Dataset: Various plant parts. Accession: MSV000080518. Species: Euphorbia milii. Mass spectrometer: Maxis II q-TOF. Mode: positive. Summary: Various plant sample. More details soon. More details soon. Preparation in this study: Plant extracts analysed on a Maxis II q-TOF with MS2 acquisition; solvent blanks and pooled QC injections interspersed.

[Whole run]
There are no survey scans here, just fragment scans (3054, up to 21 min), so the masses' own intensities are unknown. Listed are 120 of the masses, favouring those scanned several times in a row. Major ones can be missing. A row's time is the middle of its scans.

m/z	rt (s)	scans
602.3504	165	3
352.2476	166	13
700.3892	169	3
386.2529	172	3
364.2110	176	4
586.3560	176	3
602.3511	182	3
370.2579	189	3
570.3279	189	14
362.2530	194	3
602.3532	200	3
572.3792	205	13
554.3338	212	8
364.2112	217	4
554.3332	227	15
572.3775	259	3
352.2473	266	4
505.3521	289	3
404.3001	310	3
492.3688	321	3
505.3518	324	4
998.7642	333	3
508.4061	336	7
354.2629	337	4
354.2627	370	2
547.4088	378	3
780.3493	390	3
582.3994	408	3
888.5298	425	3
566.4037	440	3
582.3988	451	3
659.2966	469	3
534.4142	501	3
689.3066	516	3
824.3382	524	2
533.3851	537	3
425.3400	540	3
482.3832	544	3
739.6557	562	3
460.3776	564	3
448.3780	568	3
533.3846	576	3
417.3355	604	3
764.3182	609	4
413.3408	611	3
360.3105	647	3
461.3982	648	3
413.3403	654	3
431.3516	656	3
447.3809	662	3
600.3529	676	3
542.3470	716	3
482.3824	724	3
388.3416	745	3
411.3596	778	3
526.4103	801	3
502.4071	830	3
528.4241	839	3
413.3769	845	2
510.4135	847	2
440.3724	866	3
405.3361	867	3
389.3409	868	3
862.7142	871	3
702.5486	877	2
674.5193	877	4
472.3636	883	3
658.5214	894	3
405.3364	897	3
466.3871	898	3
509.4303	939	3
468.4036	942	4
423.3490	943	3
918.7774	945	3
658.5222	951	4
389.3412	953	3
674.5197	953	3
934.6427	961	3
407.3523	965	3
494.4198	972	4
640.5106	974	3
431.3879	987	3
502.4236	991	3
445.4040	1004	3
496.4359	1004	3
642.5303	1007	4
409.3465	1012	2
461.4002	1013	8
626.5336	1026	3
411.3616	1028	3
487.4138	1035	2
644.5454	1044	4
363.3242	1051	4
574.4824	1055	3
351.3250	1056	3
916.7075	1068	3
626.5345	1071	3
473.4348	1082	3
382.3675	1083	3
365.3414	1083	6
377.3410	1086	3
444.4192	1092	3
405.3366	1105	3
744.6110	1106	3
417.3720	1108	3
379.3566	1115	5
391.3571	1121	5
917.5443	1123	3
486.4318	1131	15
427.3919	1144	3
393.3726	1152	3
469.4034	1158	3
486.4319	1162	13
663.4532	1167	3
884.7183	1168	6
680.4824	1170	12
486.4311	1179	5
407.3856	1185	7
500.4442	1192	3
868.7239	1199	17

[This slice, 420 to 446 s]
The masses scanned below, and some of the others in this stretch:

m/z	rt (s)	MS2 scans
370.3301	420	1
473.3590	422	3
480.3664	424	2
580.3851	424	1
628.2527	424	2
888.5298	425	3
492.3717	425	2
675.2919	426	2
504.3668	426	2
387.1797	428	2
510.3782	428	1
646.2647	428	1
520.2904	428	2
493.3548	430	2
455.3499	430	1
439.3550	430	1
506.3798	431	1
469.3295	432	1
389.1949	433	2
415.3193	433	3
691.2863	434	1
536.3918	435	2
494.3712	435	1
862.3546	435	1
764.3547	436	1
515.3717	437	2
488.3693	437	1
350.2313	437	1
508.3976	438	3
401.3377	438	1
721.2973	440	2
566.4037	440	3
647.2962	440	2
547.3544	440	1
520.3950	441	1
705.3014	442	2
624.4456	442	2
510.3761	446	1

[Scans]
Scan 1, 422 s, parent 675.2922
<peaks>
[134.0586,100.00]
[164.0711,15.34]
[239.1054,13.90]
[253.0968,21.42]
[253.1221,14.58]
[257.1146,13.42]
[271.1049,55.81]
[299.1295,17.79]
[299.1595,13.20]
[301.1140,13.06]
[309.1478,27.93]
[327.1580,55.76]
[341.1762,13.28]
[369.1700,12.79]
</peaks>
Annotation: No annotation.

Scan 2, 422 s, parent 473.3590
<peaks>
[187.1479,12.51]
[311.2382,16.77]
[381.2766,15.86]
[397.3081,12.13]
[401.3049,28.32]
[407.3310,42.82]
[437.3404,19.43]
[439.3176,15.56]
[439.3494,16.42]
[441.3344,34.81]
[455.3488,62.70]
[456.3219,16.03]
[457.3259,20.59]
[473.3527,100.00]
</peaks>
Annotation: Precursor loses H2O to 455.3488, CH4O to 441.3344, 2 H2O to 437.3404.

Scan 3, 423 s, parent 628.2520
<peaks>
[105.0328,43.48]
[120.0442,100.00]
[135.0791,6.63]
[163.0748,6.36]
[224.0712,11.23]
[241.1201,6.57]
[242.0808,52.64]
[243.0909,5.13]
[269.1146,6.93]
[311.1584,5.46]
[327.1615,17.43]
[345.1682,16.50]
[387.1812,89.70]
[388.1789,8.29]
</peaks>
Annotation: Tentative formulas, best first: C36H38NO9+, score 0.09.

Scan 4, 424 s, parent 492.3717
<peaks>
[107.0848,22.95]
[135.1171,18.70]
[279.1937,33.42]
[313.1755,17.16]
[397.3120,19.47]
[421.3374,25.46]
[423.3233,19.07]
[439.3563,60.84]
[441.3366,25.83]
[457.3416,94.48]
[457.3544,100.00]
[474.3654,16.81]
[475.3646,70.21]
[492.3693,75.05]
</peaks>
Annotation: Best ion formula, uncertain: C29H50NO5+. (p = 0.57).
Peak formulas, by exact mass: m/z 492.3693 C29H50NO5+ (precursor); m/z 397.3120 C27H41O2+; m/z 279.1937 C17H27O3+; m/z 135.1171 C10H15+; m/z 107.0848 C8H11+

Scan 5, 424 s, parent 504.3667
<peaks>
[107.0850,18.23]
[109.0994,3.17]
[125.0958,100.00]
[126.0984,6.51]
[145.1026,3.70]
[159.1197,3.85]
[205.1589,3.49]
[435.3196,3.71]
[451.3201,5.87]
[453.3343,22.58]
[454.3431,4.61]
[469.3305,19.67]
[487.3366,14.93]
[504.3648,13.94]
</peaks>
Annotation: Ion C30H50NO5+, likely [M+NH4]+ of C30H46O5; structure open. (p = 0.74).
Peak formulas, by exact mass: m/z 504.3648 C30H50NO5+ (precursor); m/z 487.3366 C30H47O5+ (loss of NH3); m/z 469.3305 C30H45O4+ (loss of H2O + NH3); m/z 451.3201 C30H43O3+ (loss of 2 H2O + NH3); m/z 125.0958 C8H13O+; m/z 107.0850 C8H11+

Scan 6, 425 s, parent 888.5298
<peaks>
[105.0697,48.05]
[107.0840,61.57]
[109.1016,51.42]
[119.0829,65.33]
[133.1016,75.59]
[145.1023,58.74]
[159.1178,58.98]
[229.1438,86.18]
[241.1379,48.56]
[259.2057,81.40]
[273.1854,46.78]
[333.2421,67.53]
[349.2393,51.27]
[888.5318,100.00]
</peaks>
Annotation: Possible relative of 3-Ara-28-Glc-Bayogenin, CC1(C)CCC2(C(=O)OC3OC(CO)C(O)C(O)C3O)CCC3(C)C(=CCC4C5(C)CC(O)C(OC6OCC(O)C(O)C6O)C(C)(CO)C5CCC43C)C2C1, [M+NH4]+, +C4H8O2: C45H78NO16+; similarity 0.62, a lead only. By mass alone: 109.1016 C8H13+.

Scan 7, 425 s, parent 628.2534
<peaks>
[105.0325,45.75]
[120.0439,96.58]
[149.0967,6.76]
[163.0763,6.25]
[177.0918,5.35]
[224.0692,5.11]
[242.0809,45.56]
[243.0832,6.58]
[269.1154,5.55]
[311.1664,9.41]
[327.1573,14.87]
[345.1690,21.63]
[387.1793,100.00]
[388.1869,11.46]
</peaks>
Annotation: Tentative formulas, best first: C36H38NO9+, score 0.16.

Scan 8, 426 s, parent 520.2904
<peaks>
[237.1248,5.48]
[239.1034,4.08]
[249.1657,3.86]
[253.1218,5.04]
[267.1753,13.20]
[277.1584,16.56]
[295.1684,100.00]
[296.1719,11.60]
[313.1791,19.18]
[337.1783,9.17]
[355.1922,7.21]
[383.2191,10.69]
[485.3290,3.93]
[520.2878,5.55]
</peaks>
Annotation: Ion C28H42NO8+, likely [M+NH4]+ of C28H38O8; structure open. (p = 0.81).
Peak formulas, by exact mass: m/z 520.2878 C28H42NO8+ (precursor); m/z 383.2191 C24H31O4+; m/z 313.1791 C20H25O3+; m/z 295.1684 C20H23O2+; m/z 277.1584 C20H21O+; m/z 267.1753 C19H23O+; m/z 253.1218 C17H17O2+; m/z 239.1034 C16H15O2+; m/z 237.1248 C17H17O+

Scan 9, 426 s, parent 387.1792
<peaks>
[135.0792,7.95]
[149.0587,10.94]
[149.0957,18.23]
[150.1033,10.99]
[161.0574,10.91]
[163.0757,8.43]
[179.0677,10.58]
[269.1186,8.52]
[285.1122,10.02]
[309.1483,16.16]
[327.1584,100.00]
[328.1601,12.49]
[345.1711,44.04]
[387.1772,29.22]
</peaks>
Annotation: The ion is C22H27O6+. (p = 0.96).
Peak formulas, by exact mass: m/z 387.1772 C22H27O6+ (precursor); m/z 345.1711 C20H25O5+ (loss of C2H2O); m/z 327.1584 C20H23O4+ (loss of C2H4O2); m/z 309.1483 C20H21O3+ (loss of C2H6O3); m/z 285.1122 C17H17O4+; m/z 269.1186 C17H17O3+; m/z 163.0757 C10H11O2+; m/z 149.0957 C10H13O+; m/z 149.0587 C9H9O2+; m/z 135.0792 C9H11O+

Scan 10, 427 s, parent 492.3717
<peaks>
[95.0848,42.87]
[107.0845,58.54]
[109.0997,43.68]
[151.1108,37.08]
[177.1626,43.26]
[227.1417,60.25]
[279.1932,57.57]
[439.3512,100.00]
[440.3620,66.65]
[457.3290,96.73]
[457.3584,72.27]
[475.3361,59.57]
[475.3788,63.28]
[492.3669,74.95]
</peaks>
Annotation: Best ion formula, uncertain: C29H50NO5+. A better scan would help confirm this. (p = 0.67).
Peak formulas, by exact mass: m/z 492.3669 C29H50NO5+ (precursor); m/z 475.3361 C29H47O5+ (loss of NH3); m/z 457.3290 C29H45O4+ (loss of H2O + NH3); m/z 279.1932 C17H27O3+; m/z 227.1417 C16H19O+; m/z 177.1626 C13H21+; m/z 151.1108 C10H15O+; m/z 109.0997 C8H13+; m/z 107.0845 C8H11+; m/z 95.0848 C7H11+

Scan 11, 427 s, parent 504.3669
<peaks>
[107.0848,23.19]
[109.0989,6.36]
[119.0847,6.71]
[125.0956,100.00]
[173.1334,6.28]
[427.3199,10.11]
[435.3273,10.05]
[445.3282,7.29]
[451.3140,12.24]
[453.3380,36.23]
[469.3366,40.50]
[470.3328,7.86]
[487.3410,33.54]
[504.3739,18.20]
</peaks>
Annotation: Ion C30H50NO5+, likely [M+NH4]+ of C30H46O5; structure open. A better scan would help confirm this. (p = 0.90).
Peak formulas, by exact mass: m/z 487.3410 C30H47O5+ (loss of NH3); m/z 445.3282 C28H45O4+ (loss of C2H5NO); m/z 427.3199 C28H43O3+ (loss of C2H7NO2); m/z 173.1334 C13H17+; m/z 125.0956 C8H13O+; m/z 119.0847 C9H11+; m/z 107.0848 C8H11+

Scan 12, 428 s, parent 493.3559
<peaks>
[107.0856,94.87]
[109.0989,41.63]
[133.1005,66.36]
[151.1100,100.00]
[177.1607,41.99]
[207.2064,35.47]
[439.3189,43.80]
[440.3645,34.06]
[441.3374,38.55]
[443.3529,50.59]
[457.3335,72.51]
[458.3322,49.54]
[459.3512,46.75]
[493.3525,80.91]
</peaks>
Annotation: Precursor loses 2 H2O to 457.3335.

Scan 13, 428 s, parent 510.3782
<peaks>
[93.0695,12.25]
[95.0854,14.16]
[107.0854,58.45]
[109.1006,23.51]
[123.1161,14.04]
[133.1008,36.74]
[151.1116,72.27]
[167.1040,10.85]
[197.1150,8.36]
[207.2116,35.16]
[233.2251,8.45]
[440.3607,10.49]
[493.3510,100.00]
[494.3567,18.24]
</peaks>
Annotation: Best ion formula, uncertain: C29H52NO6+. (p = 0.54).
Peak formulas, by exact mass: m/z 493.3510 C29H49O6+ (loss of NH3); m/z 233.2251 C17H29+; m/z 207.2116 C15H27+; m/z 197.1150 C11H17O3+; m/z 151.1116 C10H15O+; m/z 123.1161 C9H15+; m/z 109.1006 C8H13+; m/z 107.0854 C8H11+; m/z 95.0854 C7H11+; m/z 93.0695 C7H9+

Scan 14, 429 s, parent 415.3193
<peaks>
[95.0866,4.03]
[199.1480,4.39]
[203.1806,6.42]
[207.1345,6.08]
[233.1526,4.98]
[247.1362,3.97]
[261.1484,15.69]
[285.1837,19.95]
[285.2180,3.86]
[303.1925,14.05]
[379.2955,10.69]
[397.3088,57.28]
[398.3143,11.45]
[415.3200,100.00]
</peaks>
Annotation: Best ion formula, uncertain: C27H43O3+. (p = 0.69).
Peak formulas, by exact mass: m/z 415.3200 C27H43O3+ (precursor); m/z 397.3088 C27H41O2+ (loss of H2O); m/z 379.2955 C27H39O+ (loss of 2 H2O); m/z 303.1925 C19H27O3+; m/z 285.2180 C20H29O+; m/z 285.1837 C19H25O2+; m/z 261.1484 C16H21O3+; m/z 233.1526 C15H21O2+; m/z 203.1806 C15H23+; m/z 199.1480 C15H19+; m/z 95.0866 C7H11+

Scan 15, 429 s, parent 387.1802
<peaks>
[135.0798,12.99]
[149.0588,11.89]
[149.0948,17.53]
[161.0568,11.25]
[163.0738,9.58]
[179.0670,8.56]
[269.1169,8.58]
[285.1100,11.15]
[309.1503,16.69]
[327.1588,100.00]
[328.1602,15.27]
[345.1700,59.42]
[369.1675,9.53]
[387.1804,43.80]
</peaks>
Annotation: The ion is C22H27O6+. (p = 0.96).
Peak formulas, by exact mass: m/z 387.1804 C22H27O6+ (precursor); m/z 369.1675 C22H25O5+ (loss of H2O); m/z 345.1700 C20H25O5+ (loss of C2H2O); m/z 327.1588 C20H23O4+ (loss of C2H4O2); m/z 309.1503 C20H21O3+ (loss of C2H6O3); m/z 285.1100 C17H17O4+; m/z 269.1169 C17H17O3+; m/z 163.0738 C10H11O2+; m/z 149.0948 C10H13O+; m/z 149.0588 C9H9O2+; m/z 135.0798 C9H11O+

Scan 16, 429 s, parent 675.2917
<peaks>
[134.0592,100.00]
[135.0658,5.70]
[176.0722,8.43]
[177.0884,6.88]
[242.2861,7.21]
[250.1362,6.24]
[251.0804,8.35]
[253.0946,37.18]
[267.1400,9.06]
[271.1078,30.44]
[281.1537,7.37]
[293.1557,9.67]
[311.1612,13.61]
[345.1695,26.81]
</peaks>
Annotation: No confident match or formula.

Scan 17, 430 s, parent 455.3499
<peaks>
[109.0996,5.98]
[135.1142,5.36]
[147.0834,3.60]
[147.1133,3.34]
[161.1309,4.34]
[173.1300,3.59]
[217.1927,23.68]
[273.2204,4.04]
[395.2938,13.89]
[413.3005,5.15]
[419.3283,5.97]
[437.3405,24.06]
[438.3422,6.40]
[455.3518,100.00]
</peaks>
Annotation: The ion is C30H47O3+. (p = 0.93).
Peak formulas, by exact mass: m/z 455.3518 C30H47O3+ (precursor); m/z 437.3405 C30H45O2+ (loss of H2O); m/z 419.3283 C30H43O+ (loss of 2 H2O); m/z 413.3005 C27H41O3+ (loss of C3H6); m/z 395.2938 C27H39O2+ (loss of C3H8O); m/z 273.2204 C19H29O+; m/z 217.1927 C16H25+; m/z 109.0996 C8H13+

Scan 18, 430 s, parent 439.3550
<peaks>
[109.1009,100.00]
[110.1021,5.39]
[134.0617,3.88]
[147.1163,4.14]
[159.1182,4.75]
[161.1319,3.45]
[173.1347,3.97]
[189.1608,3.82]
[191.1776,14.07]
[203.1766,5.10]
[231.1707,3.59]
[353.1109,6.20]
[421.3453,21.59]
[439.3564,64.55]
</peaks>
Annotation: The ion is C30H47O2+. (p = 0.95).
Peak formulas, by exact mass: m/z 439.3564 C30H47O2+ (precursor); m/z 421.3453 C30H45O+ (loss of H2O); m/z 203.1766 C15H23+; m/z 191.1776 C14H23+; m/z 159.1182 C12H15+; m/z 147.1163 C11H15+; m/z 109.1009 C8H13+

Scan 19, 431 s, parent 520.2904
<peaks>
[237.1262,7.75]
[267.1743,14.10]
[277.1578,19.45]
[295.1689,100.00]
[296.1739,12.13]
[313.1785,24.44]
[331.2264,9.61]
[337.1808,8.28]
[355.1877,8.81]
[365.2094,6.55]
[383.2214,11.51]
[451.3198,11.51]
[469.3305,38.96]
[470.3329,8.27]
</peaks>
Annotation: Ion C28H42NO8+, likely [M+NH4]+ of C28H38O8; structure open. (p = 0.78).
Peak formulas, by exact mass: m/z 383.2214 C24H31O4+; m/z 355.1877 C22H27O4+; m/z 331.2264 C21H31O3+; m/z 313.1785 C20H25O3+; m/z 295.1689 C20H23O2+; m/z 277.1578 C20H21O+; m/z 267.1743 C19H23O+; m/z 237.1262 C17H17O+

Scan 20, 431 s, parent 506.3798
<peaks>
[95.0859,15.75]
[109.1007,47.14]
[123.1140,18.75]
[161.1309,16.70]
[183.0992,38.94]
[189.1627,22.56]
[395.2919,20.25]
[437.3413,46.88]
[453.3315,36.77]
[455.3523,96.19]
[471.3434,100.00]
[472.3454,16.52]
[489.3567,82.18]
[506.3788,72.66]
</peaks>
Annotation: Best ion formula, uncertain: C30H52NO5+. (p = 0.75).
Peak formulas, by exact mass: m/z 506.3788 C30H52NO5+ (precursor); m/z 489.3567 C30H49O5+ (loss of NH3); m/z 471.3434 C30H47O4+ (loss of H2O + NH3); m/z 453.3315 C30H45O3+ (loss of 2 H2O + NH3); m/z 395.2919 C27H39O2+; m/z 189.1627 C14H21+; m/z 183.0992 C10H15O3+; m/z 109.1007 C8H13+; m/z 95.0859 C7H11+

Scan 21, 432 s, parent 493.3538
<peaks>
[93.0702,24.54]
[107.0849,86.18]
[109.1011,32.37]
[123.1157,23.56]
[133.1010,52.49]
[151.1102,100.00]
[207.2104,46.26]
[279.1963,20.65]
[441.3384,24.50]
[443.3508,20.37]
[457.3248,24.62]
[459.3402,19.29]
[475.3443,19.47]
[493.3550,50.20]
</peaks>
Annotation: Precursor loses H2O to 475.3443. By mass alone: 93.0702 C7H9+.

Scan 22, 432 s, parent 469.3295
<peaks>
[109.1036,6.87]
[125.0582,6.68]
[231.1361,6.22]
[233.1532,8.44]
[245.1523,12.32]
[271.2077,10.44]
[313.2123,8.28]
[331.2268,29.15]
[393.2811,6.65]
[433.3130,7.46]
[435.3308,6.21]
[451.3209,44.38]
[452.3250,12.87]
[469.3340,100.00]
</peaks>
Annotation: Best ion formula, uncertain: C30H45O4+. (p = 0.61).
Peak formulas, by exact mass: m/z 469.3340 C30H45O4+ (precursor); m/z 451.3209 C30H43O3+ (loss of H2O); m/z 433.3130 C30H41O2+ (loss of 2 H2O); m/z 393.2811 C27H37O2+ (loss of C3H8O2); m/z 331.2268 C21H31O3+; m/z 313.2123 C21H29O2+; m/z 271.2077 C19H27O+; m/z 245.1523 C16H21O2+; m/z 233.1532 C15H21O2+; m/z 231.1361 C15H19O2+; m/z 125.0582 C7H9O2+

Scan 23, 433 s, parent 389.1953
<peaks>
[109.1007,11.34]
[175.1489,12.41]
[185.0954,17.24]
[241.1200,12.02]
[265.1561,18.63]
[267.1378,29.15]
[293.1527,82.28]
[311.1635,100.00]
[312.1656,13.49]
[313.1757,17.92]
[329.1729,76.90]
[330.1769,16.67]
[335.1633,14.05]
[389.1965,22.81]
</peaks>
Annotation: Ion C22H29O6+, likely [M+H]+ of C22H28O6; structure open. (p = 0.88). Likely class: Prenol lipids.
Peak formulas, by exact mass: m/z 389.1965 C22H29O6+ (precursor); m/z 335.1633 C22H23O3+ (loss of 3 H2O); m/z 329.1729 C20H25O4+ (loss of C2H4O2); m/z 313.1757 C20H25O3+ (loss of C2H4O3); m/z 311.1635 C20H23O3+ (loss of C2H6O3); m/z 293.1527 C20H21O2+; m/z 267.1378 C18H19O2+; m/z 265.1561 C19H21O+; m/z 241.1200 C16H17O2+; m/z 185.0954 C13H13O+; m/z 175.1489 C13H19+; m/z 109.1007 C8H13+

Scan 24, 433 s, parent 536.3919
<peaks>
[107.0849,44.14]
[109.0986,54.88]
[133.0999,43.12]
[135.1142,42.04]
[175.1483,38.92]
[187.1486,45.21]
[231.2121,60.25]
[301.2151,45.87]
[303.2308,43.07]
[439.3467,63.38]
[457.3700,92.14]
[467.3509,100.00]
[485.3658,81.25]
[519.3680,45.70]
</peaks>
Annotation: The ion is C31H54NO6+. (p = 0.99).
Peak formulas, by exact mass: m/z 519.3680 C31H51O6+ (loss of NH3); m/z 457.3700 C30H49O3+ (loss of CH5NO3); m/z 303.2308 C20H31O2+; m/z 301.2151 C20H29O2+; m/z 231.2121 C17H27+; m/z 187.1486 C14H19+; m/z 175.1483 C13H19+; m/z 107.0849 C8H11+

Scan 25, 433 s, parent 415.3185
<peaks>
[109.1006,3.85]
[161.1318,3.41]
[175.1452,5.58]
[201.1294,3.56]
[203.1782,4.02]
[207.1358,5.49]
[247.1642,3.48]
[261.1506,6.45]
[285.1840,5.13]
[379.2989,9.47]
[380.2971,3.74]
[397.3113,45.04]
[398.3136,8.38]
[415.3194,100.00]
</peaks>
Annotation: Best ion formula, uncertain: C27H43O3+. (p = 0.79).
Peak formulas, by exact mass: m/z 415.3194 C27H43O3+ (precursor); m/z 397.3113 C27H41O2+ (loss of H2O); m/z 379.2989 C27H39O+ (loss of 2 H2O); m/z 285.1840 C19H25O2+; m/z 261.1506 C16H21O3+; m/z 207.1358 C13H19O2+; m/z 203.1782 C15H23+; m/z 109.1006 C8H13+

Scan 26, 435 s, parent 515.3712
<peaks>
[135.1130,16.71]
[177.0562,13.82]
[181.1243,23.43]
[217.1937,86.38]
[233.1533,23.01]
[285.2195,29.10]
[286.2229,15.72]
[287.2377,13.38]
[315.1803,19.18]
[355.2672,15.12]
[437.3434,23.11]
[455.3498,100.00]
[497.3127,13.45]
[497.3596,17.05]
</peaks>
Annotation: Precursor loses H2O to 497.3596, C2H4O2 to 455.3498.

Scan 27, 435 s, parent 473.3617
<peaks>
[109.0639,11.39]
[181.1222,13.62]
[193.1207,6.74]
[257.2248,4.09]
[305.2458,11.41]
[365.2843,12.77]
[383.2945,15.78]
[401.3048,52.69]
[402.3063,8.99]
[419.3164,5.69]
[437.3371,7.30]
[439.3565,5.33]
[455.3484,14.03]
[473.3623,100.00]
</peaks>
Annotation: The ion is C30H49O4+. (p = 0.97).
Peak formulas, by exact mass: m/z 473.3623 C30H49O4+ (precursor); m/z 455.3484 C30H47O3+ (loss of H2O); m/z 437.3371 C30H45O2+ (loss of 2 H2O); m/z 419.3164 C26H43O4+ (loss of C4H6); m/z 401.3048 C26H41O3+ (loss of C4H8O); m/z 383.2945 C26H39O2+ (loss of C4H10O2); m/z 305.2458 C20H33O2+; m/z 257.2248 C19H29+; m/z 193.1207 C12H17O2+; m/z 181.1222 C11H17O2+; m/z 109.0639 C7H9O+

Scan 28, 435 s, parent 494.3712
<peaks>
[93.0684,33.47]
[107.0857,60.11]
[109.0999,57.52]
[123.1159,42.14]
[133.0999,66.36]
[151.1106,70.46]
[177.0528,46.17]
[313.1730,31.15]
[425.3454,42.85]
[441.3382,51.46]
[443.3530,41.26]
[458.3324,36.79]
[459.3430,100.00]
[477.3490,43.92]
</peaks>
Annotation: No confident match or formula.

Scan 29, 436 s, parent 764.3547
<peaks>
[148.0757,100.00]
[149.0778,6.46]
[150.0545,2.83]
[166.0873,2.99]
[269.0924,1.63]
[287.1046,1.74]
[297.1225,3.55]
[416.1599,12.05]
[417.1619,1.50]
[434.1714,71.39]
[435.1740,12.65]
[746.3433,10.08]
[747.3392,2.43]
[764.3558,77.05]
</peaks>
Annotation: Ion C44H50N3O9+, likely [M+H]+ of C44H49N3O9; structure open. (p = 0.77).
Peak formulas, by exact mass: m/z 764.3558 C44H50N3O9+ (precursor); m/z 746.3433 C44H48N3O8+ (loss of H2O); m/z 148.0757 C9H10NO+

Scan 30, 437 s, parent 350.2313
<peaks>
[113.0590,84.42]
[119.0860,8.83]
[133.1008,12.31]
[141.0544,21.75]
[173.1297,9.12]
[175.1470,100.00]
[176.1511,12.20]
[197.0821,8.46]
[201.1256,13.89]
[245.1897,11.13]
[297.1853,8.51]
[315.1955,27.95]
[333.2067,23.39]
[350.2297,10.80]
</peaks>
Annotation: Best ion formula, uncertain: C20H32NO4+. (p = 0.88).
Peak formulas, by exact mass: m/z 350.2297 C20H32NO4+ (precursor); m/z 333.2067 C20H29O4+ (loss of NH3); m/z 315.1955 C20H27O3+ (loss of H2O + NH3); m/z 297.1853 C20H25O2+ (loss of 2 H2O + NH3); m/z 245.1897 C17H25O+; m/z 201.1256 C14H17O+; m/z 197.0821 C10H13O4+; m/z 175.1470 C13H19+; m/z 141.0544 C7H9O3+; m/z 119.0860 C9H11+; m/z 113.0590 C6H9O2+

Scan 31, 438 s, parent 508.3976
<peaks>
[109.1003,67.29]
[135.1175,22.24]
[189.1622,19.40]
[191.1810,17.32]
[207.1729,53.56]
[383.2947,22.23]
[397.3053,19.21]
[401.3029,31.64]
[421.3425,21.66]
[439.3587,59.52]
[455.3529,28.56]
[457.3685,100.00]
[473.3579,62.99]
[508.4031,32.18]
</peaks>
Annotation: Ion C30H54NO5+, likely [M+NH4]+ of C30H50O5; structure open. (p = 0.92).
Peak formulas, by exact mass: m/z 508.4031 C30H54NO5+ (precursor); m/z 473.3579 C30H49O4+ (loss of H2O + NH3); m/z 455.3529 C30H47O3+ (loss of 2 H2O + NH3); m/z 397.3053 C27H41O2+; m/z 207.1729 C14H23O+; m/z 191.1810 C14H23+; m/z 189.1622 C14H21+; m/z 135.1175 C10H15+; m/z 109.1003 C8H13+

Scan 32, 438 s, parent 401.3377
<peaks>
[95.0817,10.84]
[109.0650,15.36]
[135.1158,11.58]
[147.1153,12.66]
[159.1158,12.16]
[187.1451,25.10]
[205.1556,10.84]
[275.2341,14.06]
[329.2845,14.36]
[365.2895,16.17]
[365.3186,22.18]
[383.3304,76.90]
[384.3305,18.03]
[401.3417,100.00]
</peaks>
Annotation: Best ion formula, uncertain: C27H45O2+. (p = 0.67).
Structure candidates for C27H44O2 [M+H]+, most likely first: 0.23 alfacalcidol, C=C1C(=CC=C2CCCC3(C)C2CCC3C(C)CCCC(C)C)CC(O)CC1O; 0.03 7-Dehydrocholesterol 5,6-oxide, CC(C)CCCC(C)C1CCC2C3=CC4OC45CC(O)CCC5(C)C3CCC21C; 0.74 not listed
Peak formulas, by exact mass: m/z 401.3417 C27H45O2+ (precursor); m/z 383.3304 C27H43O+ (loss of H2O); m/z 365.3186 C27H41+ (loss of 2 H2O); m/z 329.2845 C23H37O+ (loss of C4H8O); m/z 275.2341 C19H31O+; m/z 159.1158 C12H15+; m/z 147.1153 C11H15+; m/z 135.1158 C10H15+; m/z 109.0650 C7H9O+

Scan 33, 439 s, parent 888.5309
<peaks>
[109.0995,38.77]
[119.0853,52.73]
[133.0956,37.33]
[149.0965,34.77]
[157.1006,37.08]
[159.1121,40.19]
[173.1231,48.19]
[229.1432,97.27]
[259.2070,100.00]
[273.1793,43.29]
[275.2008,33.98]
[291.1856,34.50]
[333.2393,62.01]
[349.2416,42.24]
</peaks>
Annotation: Best ion formula, uncertain: C45H78NO16+. (p = 0.54).
Peak formulas, by exact mass: m/z 333.2393 C21H33O3+; m/z 275.2008 C18H27O2+; m/z 259.2070 C18H27O+; m/z 229.1432 C12H21O4+; m/z 157.1006 C12H13+; m/z 149.0965 C10H13O+; m/z 119.0853 C9H11+; m/z 109.0995 C8H13+

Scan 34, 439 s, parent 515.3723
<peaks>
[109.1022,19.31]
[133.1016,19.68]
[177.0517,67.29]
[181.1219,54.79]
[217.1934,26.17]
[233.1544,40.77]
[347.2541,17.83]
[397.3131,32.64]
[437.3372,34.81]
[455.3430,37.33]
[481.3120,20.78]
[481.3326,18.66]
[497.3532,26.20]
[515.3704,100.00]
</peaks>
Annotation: Best ion formula, uncertain: C32H51O5+. (p = 0.56).
Peak formulas, by exact mass: m/z 515.3704 C32H51O5+ (precursor); m/z 481.3326 C31H45O4+; m/z 437.3372 C30H45O2+ (loss of C2H6O3); m/z 397.3131 C27H41O2+; m/z 347.2541 C22H35O3+; m/z 233.1544 C15H21O2+; m/z 217.1934 C16H25+; m/z 181.1219 C11H17O2+; m/z 109.1022 C8H13+

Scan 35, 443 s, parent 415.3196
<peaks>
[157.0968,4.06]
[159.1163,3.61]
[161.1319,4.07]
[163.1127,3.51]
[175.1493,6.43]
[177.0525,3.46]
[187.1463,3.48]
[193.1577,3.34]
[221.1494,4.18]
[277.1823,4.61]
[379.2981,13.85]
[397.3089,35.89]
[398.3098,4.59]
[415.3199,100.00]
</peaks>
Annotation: Ion C27H43O3+, likely [M+H]+ of C27H42O3; structure open. (p = 0.82).
Peak formulas, by exact mass: m/z 415.3199 C27H43O3+ (precursor); m/z 397.3089 C27H41O2+ (loss of H2O); m/z 379.2981 C27H39O+ (loss of 2 H2O); m/z 277.1823 C17H25O3+; m/z 193.1577 C13H21O+; m/z 187.1463 C14H19+; m/z 177.0525 C10H9O3+; m/z 175.1493 C13H19+; m/z 163.1127 C11H15O+; m/z 159.1163 C12H15+

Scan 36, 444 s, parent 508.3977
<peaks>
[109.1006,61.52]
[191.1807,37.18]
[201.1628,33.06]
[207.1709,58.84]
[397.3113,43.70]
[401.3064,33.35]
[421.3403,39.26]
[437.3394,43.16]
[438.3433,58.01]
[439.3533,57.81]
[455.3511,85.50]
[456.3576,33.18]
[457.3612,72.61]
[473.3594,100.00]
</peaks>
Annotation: Ion C30H54NO5+, likely [M+NH4]+ of C30H50O5; structure open. (p = 0.95).
Peak formulas, by exact mass: m/z 473.3594 C30H49O4+ (loss of H2O + NH3); m/z 455.3511 C30H47O3+ (loss of 2 H2O + NH3); m/z 437.3394 C30H45O2+; m/z 397.3113 C27H41O2+; m/z 201.1628 C15H21+; m/z 191.1807 C14H23+; m/z 109.1006 C8H13+

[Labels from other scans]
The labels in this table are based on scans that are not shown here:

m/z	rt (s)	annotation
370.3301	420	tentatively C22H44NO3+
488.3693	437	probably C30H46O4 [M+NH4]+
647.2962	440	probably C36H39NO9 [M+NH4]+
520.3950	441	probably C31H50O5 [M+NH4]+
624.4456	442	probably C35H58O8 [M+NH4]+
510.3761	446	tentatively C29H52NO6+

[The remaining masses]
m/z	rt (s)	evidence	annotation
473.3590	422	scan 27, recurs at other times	C30H49O4+ (perhaps background, or a peak's tail)
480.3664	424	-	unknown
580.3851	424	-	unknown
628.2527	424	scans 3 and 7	unknown
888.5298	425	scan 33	tentatively C45H78NO16+
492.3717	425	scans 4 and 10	tentatively C29H50NO5+
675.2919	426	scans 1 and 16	unknown
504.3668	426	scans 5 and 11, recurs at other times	probably C30H46O5 [M+NH4]+ (perhaps background, or a peak's tail)
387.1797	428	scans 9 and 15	C22H27O6+
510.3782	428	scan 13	tentatively C29H52NO6+
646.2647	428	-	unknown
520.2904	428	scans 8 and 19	probably C28H38O8 [M+NH4]+
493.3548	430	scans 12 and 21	unknown
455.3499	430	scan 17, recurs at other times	C30H47O3+ (perhaps background, or a peak's tail)
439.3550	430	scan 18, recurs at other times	C30H47O2+ (perhaps background, or a peak's tail)
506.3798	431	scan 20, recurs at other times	tentatively C30H52NO5+ (perhaps background, or a peak's tail)
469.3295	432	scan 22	tentatively C30H45O4+
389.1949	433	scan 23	probably C22H28O6 [M+H]+
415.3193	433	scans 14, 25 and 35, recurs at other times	probably C27H42O3 [M+H]+ (perhaps background, or a peak's tail)
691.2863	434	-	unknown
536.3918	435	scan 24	C31H54NO6+
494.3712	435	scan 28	unknown
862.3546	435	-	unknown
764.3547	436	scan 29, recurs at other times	probably C44H49N3O9 [M+H]+ (perhaps background, or a peak's tail)
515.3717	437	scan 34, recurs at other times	tentatively C32H51O5+ (perhaps background, or a peak's tail)
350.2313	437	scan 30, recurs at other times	tentatively C20H32NO4+ (perhaps background, or a peak's tail)
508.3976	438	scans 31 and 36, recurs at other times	probably C30H50O5 [M+NH4]+ (perhaps background, or a peak's tail)
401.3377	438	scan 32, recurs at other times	tentatively C27H45O2+ (perhaps background, or a peak's tail)
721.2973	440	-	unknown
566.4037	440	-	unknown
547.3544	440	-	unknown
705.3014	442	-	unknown